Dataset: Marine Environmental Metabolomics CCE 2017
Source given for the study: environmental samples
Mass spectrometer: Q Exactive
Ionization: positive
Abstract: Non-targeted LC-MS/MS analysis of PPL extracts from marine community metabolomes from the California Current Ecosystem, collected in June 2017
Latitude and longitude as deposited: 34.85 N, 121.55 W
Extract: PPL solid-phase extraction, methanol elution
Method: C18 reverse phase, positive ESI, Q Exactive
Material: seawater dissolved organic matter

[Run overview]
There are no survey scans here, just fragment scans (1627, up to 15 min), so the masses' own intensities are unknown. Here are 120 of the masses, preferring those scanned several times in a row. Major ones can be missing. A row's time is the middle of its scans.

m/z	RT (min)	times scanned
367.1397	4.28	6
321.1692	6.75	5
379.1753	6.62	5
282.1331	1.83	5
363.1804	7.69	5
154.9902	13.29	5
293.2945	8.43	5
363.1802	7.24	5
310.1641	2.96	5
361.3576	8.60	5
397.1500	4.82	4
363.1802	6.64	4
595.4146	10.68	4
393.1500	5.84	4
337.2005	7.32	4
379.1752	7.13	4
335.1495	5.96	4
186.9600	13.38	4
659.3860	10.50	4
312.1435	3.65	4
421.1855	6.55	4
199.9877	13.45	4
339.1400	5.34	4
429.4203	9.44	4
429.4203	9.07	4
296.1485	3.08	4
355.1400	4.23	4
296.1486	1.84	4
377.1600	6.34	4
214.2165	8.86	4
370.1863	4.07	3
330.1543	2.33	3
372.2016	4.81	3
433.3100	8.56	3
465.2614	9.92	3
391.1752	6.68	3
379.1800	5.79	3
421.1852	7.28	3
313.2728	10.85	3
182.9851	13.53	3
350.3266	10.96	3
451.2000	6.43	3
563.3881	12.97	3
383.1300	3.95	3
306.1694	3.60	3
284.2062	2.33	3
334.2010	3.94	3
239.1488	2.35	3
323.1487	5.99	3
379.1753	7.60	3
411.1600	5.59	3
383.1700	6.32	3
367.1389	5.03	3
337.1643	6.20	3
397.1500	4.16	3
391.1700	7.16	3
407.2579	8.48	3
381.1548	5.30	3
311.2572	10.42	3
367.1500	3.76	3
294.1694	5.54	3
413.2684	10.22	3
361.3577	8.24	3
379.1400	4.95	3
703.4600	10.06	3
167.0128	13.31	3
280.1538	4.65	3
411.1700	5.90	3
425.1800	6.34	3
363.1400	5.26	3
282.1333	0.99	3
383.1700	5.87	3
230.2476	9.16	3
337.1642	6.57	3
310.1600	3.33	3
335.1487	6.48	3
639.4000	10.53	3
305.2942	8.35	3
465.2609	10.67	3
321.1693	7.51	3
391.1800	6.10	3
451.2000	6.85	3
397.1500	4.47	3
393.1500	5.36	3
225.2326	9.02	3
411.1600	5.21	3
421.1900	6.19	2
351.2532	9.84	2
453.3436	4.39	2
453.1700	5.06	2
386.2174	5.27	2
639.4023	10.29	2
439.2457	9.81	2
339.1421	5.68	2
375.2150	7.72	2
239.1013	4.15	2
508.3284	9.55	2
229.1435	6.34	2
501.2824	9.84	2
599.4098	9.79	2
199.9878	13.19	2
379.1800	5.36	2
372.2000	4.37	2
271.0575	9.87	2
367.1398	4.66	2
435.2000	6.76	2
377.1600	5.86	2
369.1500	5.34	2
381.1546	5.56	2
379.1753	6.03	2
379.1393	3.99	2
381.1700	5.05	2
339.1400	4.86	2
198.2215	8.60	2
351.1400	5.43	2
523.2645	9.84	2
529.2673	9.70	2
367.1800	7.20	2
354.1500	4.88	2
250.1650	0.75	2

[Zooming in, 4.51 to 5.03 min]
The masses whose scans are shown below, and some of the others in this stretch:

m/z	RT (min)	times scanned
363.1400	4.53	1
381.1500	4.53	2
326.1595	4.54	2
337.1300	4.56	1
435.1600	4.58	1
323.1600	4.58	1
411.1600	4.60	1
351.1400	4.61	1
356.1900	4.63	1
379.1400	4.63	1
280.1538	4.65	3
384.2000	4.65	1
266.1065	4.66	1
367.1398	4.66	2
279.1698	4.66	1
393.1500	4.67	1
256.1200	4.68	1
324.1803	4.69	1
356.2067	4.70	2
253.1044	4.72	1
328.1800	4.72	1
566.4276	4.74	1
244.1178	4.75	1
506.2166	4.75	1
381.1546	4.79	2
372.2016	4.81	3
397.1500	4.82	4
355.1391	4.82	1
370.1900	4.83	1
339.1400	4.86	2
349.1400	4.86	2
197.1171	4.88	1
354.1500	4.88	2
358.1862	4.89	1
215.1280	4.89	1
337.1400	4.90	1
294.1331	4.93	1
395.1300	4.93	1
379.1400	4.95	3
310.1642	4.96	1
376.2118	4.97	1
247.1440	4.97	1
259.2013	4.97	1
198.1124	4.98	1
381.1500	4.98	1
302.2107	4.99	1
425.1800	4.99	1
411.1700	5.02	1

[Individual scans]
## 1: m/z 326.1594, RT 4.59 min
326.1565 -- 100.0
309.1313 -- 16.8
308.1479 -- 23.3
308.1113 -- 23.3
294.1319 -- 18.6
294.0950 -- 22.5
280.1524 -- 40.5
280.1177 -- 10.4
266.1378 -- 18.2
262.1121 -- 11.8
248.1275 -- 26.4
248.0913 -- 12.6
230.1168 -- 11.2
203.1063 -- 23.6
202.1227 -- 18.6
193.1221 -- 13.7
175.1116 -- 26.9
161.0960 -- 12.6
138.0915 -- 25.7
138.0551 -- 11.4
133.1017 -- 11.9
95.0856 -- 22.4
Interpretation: Precursor loses H2O to 308.1479, C2H6O to 280.1177, C2H4O2 to 266.1378. Fragments with one fitting formula: 138.0915 C8H12NO+, 138.0551 C7H8NO2+, 133.1017 C10H13+, 95.0856 C7H11+.

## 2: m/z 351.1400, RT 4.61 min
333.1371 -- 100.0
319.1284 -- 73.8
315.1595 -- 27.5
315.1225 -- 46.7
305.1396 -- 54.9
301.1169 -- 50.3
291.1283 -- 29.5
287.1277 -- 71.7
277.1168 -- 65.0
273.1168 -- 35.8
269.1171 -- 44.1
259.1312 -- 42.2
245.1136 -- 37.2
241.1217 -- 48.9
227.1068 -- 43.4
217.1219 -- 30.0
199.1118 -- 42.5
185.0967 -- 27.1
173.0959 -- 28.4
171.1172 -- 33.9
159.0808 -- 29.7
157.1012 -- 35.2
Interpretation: Fragments with one fitting formula: 171.1172 C13H15+, 157.1012 C12H13+.

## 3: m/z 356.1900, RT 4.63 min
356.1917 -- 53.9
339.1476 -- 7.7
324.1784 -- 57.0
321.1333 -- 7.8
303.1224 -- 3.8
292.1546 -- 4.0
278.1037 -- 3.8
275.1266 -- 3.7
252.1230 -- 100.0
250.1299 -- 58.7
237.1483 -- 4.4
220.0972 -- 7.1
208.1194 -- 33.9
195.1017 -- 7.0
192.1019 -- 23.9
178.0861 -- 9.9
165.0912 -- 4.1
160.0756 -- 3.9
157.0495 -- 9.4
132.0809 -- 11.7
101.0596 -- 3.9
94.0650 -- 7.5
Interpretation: Fragments with one fitting formula: 157.0495 C7H9O4+, 132.0809 C9H10N+, 94.0650 C6H8N+.

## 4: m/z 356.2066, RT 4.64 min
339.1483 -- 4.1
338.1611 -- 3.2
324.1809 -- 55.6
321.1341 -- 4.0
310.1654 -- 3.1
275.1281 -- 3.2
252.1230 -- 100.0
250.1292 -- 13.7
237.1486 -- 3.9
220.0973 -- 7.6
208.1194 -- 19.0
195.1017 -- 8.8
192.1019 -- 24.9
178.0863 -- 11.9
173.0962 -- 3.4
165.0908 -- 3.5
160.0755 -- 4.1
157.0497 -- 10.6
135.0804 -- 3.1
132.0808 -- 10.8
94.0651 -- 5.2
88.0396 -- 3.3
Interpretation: C18H30NO6+; most likely C18H29NO6 as [M+H]+. No structure assigned.
Peak formulas, by exact mass: m/z 324.1809 C17H26NO5+; m/z 252.1230 C13H18NO4+; m/z 250.1292 C10H20NO6+; m/z 195.1017 C11H15O3+; m/z 192.1019 C11H14NO2+; m/z 178.0863 C10H12NO2+; m/z 160.0755 C10H10NO+; m/z 157.0497 C7H9O4+; m/z 132.0808 C9H10N+; m/z 94.0651 C6H8N+

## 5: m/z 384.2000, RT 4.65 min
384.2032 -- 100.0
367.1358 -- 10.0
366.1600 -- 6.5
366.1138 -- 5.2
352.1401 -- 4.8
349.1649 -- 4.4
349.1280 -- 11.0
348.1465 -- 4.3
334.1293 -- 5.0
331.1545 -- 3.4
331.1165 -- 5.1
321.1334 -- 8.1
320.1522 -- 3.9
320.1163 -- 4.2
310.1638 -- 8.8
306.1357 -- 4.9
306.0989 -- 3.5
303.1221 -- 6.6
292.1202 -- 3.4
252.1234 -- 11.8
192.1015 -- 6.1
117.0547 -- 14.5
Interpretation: Fragments with one fitting formula: 117.0547 C5H9O3+.

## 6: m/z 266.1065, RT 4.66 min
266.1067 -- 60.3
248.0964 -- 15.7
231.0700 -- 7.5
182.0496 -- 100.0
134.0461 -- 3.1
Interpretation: Likely CSc1nc(NCC=C(C)CO)c2[nH]cnc2n1 (C11H15N5OS, [M+H]+). Likely class: Imidazopyrimidines.
Chance of each structure for C11H15N5OS [M+H]+: CSc1nc(NCC=C(C)CO)c2[nH]cnc2n1 80%; other 20%
Peak formulas, by exact mass: m/z 266.1067 C11H16N5OS+ (precursor); m/z 248.0964 C11H14N5S+; m/z 231.0700 C11H11N4S+; m/z 182.0496 C6H8N5S+ from *Nc1nc(SC)nc2nc[nH]c12

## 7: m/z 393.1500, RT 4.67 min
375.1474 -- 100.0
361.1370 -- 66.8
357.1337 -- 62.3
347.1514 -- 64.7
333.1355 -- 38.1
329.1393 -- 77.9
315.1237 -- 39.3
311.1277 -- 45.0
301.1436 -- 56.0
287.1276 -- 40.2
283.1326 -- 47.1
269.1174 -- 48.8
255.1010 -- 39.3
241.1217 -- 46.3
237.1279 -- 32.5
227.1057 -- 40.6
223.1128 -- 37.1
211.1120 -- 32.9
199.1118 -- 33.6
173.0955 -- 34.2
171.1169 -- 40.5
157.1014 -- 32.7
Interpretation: Probably not a sample metabolite as such: calcium adduct ion, CaC15H31NO6S+.

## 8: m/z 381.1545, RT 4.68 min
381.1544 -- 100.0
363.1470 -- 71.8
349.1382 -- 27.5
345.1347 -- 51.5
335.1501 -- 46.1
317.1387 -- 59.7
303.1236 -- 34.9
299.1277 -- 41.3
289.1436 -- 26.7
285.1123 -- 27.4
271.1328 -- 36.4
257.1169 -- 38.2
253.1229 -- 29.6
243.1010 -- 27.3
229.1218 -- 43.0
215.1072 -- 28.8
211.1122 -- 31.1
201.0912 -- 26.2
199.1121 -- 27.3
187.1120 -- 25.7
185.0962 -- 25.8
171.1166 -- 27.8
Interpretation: C19H25O8+; most likely C19H24O8 as [M+H]+. No structure assigned.
Peak formulas, by exact mass: m/z 381.1544 C19H25O8+ (precursor); m/z 335.1501 C18H23O6+; m/z 317.1387 C18H21O5+; m/z 303.1236 C17H19O5+; m/z 299.1277 C18H19O4+; m/z 289.1436 C17H21O4+; m/z 285.1123 C17H17O4+; m/z 271.1328 C17H19O3+; m/z 257.1169 C16H17O3+; m/z 253.1229 C17H17O2+; m/z 243.1010 C15H15O3+; m/z 229.1218 C15H17O2+; m/z 215.1072 C14H15O2+; m/z 211.1122 C15H15O+; m/z 201.0912 C13H13O2+; m/z 199.1121 C14H15O+; m/z 187.1120 C13H15O+; m/z 185.0962 C13H13O+; m/z 171.1166 C13H15+

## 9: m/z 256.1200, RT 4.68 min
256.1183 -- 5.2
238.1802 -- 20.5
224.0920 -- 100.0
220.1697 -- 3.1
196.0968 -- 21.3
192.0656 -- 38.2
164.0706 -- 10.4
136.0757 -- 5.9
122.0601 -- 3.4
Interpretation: Probably not a sample metabolite as such: calcium adduct ion, CaC9H23NO3Na+.

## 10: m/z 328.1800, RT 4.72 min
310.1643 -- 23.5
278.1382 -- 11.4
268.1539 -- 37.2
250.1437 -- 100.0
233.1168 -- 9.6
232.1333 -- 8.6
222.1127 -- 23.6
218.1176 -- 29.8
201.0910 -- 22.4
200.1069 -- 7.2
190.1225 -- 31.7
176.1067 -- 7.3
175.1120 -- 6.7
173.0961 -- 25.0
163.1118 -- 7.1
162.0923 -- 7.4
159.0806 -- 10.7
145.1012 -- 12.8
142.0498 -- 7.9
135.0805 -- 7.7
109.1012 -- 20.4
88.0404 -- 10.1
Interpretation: Probably not a sample metabolite as such: calcium adduct ion, CaC15H30NO4+.

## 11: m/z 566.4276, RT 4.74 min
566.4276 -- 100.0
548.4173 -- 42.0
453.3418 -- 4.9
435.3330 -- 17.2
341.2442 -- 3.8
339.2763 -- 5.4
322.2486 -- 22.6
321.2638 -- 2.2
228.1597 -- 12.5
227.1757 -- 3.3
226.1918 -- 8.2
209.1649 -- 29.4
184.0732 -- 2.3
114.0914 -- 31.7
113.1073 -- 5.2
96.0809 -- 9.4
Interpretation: Tentatively O=C1CCCCCNC(=O)CCCCCNC(=O)CCCCCNC(=O)CCCCCNC(=O)CCCCCN1 (C30H55N5O5, [M+H]+).
Chance of each structure for C30H55N5O5 [M+H]+: O=C1CCCCCNC(=O)CCCCCNC(=O)CCCCCNC(=O)CCCCCNC(=O)CCCCCN1 58%; other 42%
Peak formulas, by exact mass: m/z 566.4276 C30H56N5O5+ (precursor); m/z 548.4173 C30H54N5O4+; m/z 435.3330 C24H43N4O3+; m/z 341.2442 C18H33N2O4+; m/z 339.2763 C18H35N4O2+; m/z 322.2486 C18H32N3O2+; m/z 321.2638 C17H37O5+; m/z 228.1597 C12H22NO3+; m/z 227.1757 C12H23N2O2+; m/z 226.1918 C12H24N3O+; m/z 209.1649 C12H21N2O+; m/z 114.0914 C6H12NO+; m/z 113.1073 C6H13N2+; m/z 96.0809 C6H10N+

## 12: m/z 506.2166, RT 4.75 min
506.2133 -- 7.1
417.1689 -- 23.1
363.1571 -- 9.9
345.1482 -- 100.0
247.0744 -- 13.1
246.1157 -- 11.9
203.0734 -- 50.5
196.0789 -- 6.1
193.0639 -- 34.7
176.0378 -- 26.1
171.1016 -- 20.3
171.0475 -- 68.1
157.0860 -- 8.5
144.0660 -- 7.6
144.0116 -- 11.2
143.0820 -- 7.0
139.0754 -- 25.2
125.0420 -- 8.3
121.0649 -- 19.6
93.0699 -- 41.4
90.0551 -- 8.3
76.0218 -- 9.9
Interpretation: Formula candidates: C21H36N3O9S+ 0.55. The first would be C21H35N3O9S as [M+H]+. If C21H36N3O9S+: peaks explained: 417.1689 C18H29N2O7S+, 345.1482 C15H25N2O5S+, 247.0744 C9H15N2O4S+, 246.1157 C11H20NO3S+, 203.0734 C9H15O3S+, 196.0789 C10H14NOS+, 176.0378 C6H10NO3S+, 171.1016 C9H15O3+, 171.0475 C8H11O2S+, 157.0860 C8H13O3+, 144.0660 C6H10NO3+, 144.0116 C5H6NO2S+, 143.0820 C6H11N2O2+, 139.0754 C8H11O2+, 125.0420 C7H9S+, 121.0649 C8H9O+, 93.0699 C7H9+, 90.0551 C3H8NO2+, 76.0218 C2H6NS+.

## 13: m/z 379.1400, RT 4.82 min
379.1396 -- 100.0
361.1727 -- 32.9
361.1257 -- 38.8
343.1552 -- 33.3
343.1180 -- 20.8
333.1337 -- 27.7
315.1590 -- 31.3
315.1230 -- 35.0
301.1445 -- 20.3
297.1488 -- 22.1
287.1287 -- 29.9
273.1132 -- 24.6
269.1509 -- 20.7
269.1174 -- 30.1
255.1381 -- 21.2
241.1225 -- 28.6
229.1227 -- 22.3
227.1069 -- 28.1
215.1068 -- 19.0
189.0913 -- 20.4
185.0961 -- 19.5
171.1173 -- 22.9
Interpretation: Ion formula C19H23O8+; adduct and structure open.
Peak formulas, by exact mass: m/z 379.1396 C19H23O8+ (precursor); m/z 343.1180 C19H19O6+; m/z 333.1337 C18H21O6+; m/z 315.1230 C18H19O5+; m/z 301.1445 C18H21O4+; m/z 287.1287 C17H19O4+; m/z 273.1132 C16H17O4+; m/z 269.1174 C17H17O3+; m/z 255.1381 C17H19O2+; m/z 241.1225 C16H17O2+; m/z 229.1227 C15H17O2+; m/z 227.1069 C15H15O2+; m/z 215.1068 C14H15O2+; m/z 189.0913 C12H13O2+; m/z 185.0961 C13H13O+; m/z 171.1173 C13H15+

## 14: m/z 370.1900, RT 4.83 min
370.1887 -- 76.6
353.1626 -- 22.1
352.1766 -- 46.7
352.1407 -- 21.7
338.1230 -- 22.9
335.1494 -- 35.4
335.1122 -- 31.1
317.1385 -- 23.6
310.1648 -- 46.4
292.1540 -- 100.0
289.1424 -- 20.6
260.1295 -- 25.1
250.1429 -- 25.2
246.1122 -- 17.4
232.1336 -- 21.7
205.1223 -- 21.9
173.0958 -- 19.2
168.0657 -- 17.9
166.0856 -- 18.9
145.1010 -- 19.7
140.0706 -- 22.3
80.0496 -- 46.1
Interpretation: Precursor loses NH3 to 353.1626. Fragments with one fitting formula: 168.0657 C8H10NO3+, 140.0706 C7H10NO2+, 80.0496 C5H6N+.

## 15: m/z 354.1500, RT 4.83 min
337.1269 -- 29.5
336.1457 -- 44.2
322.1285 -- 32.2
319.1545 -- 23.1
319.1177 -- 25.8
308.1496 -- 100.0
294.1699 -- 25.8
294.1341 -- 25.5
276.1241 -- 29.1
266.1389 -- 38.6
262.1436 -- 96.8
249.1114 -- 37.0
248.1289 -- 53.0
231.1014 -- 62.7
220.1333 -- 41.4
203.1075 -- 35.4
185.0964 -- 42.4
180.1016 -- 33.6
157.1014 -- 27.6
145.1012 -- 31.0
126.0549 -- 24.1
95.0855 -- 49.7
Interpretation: Probably not a sample metabolite as such: calcium adduct ion, CaC12H30N2O5S+.

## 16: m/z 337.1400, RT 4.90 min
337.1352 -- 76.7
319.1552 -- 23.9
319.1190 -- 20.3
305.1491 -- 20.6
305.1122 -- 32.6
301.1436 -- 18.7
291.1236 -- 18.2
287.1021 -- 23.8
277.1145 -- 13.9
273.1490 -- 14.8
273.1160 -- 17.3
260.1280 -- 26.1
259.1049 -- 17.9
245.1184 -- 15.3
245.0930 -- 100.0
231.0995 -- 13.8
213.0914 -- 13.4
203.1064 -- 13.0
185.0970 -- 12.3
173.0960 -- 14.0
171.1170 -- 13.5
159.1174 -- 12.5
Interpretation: Fragments with one fitting formula: 171.1170 C13H15+, 159.1174 C12H15+.

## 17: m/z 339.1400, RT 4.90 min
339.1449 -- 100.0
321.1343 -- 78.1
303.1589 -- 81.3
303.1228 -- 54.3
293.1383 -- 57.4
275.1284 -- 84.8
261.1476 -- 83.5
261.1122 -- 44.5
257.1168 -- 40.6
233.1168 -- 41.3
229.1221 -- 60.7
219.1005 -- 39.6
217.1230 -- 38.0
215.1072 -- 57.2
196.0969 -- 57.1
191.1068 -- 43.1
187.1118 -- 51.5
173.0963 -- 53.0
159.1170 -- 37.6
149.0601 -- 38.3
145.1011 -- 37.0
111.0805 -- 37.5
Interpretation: Probably not a sample metabolite as such: calcium adduct ion, CaC17H28O2Cl+.

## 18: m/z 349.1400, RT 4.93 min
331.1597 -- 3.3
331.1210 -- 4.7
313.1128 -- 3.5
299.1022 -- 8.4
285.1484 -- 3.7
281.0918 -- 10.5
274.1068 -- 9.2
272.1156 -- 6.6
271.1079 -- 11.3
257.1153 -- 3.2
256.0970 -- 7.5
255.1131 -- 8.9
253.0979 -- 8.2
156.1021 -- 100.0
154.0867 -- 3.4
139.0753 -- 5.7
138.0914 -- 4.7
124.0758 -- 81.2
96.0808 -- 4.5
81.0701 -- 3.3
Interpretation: C17H21N2O6+; most likely C17H20N2O6 as [M+H]+. No structure assigned. This scan alone may not settle the call.
Peak formulas, by exact mass: m/z 299.1022 C16H15N2O4+; m/z 281.0918 C16H13N2O3+; m/z 274.1068 C15H16NO4+; m/z 271.1079 C15H15N2O3+; m/z 256.0970 C15H14NO3+; m/z 255.1131 C15H15N2O2+; m/z 253.0979 C15H13N2O2+; m/z 156.1021 C8H14NO2+; m/z 139.0753 C8H11O2+; m/z 138.0914 C8H12NO+; m/z 124.0758 C7H10NO+; m/z 96.0808 C6H10N+

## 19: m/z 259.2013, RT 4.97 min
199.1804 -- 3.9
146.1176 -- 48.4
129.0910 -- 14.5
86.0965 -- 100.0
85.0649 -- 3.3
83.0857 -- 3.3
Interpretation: Tentatively Leu-leu-ome, COC(=O)C(CC(C)C)NC(=O)C(N)CC(C)C or a related isomer (C13H26N2O3, [M+H]+). Likely class: Carboxylic acids and derivatives.
Peak formulas, by exact mass: m/z 146.1176 C7H16NO2+; m/z 129.0910 C7H13O2+; m/z 86.0965 C5H12N+

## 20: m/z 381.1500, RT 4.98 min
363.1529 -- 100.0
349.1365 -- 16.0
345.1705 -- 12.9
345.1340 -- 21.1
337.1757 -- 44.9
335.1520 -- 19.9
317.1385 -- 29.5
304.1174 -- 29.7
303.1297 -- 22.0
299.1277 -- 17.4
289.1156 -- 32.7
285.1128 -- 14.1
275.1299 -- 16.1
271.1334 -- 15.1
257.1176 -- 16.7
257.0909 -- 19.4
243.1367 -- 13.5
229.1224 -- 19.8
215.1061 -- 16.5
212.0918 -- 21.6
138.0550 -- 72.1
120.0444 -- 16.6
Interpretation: Fragments with one fitting formula: 138.0550 C7H8NO2+.

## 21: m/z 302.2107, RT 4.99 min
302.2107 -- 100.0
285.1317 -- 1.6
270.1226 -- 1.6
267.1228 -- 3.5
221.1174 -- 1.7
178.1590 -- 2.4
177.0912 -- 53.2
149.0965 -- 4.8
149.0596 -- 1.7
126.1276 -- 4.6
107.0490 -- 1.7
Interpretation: Fragments with one fitting formula: 149.0965 C10H13O+, 126.1276 C8H16N+. Formula candidates: C19H28NO2+ 0.42.

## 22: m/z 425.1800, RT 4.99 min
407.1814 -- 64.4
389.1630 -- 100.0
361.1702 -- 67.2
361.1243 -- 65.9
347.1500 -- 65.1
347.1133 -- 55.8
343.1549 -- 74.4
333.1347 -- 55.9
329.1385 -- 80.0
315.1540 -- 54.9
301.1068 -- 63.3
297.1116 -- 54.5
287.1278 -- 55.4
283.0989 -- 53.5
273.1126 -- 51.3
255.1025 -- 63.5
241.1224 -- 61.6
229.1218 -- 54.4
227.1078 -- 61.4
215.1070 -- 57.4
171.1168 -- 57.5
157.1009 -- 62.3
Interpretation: Ion formula C21H29O9+; adduct and structure open. Another ion of the same compound would help confirm this.
Peak formulas, by exact mass: m/z 347.1500 C19H23O6+; m/z 347.1133 C18H19O7+; m/z 343.1549 C20H23O5+; m/z 329.1385 C19H21O5+; m/z 297.1116 C18H17O4+; m/z 287.1278 C17H19O4+; m/z 273.1126 C16H17O4+; m/z 241.1224 C16H17O2+; m/z 229.1218 C15H17O2+; m/z 227.1078 C15H15O2+; m/z 215.1070 C14H15O2+; m/z 171.1168 C13H15+; m/z 157.1009 C12H13+

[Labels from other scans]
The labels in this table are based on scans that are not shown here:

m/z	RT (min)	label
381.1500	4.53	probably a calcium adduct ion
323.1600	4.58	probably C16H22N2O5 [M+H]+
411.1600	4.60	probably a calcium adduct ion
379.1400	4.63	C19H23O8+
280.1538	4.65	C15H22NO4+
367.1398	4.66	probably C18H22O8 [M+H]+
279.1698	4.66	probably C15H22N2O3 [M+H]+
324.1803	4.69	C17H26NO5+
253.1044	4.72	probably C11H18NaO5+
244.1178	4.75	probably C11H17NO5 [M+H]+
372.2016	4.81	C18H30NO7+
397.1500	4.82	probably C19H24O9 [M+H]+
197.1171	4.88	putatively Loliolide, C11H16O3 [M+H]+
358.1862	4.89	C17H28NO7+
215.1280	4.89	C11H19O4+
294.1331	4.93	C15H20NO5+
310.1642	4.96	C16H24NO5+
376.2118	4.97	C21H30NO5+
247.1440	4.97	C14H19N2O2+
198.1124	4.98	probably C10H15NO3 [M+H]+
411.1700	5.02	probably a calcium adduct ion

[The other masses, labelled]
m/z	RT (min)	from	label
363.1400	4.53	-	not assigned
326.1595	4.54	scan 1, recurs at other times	not assigned (perhaps background, or a peak's tail)
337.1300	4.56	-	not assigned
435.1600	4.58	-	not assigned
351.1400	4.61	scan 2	not assigned
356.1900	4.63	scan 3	not assigned
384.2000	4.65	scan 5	not assigned
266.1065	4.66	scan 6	likely CSc1nc(NCC=C(C)CO)c2[nH]cnc2n1, C11H15N5OS [M+H]+
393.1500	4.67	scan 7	probably a calcium adduct ion
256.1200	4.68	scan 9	probably a calcium adduct ion
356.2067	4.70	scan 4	probably C18H29NO6 [M+H]+
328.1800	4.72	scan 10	probably a calcium adduct ion
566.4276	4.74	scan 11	tentatively O=C1CCCCCNC(=O)CCCCCNC(=O)CCCCCNC(=O)CCCCCNC(=O)CCCCCN1, C30H55N5O5 [M+H]+, usually a lab contaminant
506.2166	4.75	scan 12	not assigned
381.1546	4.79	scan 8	probably C19H24O8 [M+H]+
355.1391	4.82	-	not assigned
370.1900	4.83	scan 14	not assigned
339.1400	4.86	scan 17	probably a calcium adduct ion
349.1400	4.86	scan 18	probably C17H20N2O6 [M+H]+
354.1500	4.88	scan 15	probably a calcium adduct ion
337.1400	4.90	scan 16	not assigned
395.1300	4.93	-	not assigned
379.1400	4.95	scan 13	C19H23O8+
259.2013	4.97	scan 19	tentatively Leu-leu-ome or an isomer, C13H26N2O3 [M+H]+
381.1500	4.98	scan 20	not assigned
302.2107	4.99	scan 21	not assigned
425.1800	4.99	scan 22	probably C21H29O9+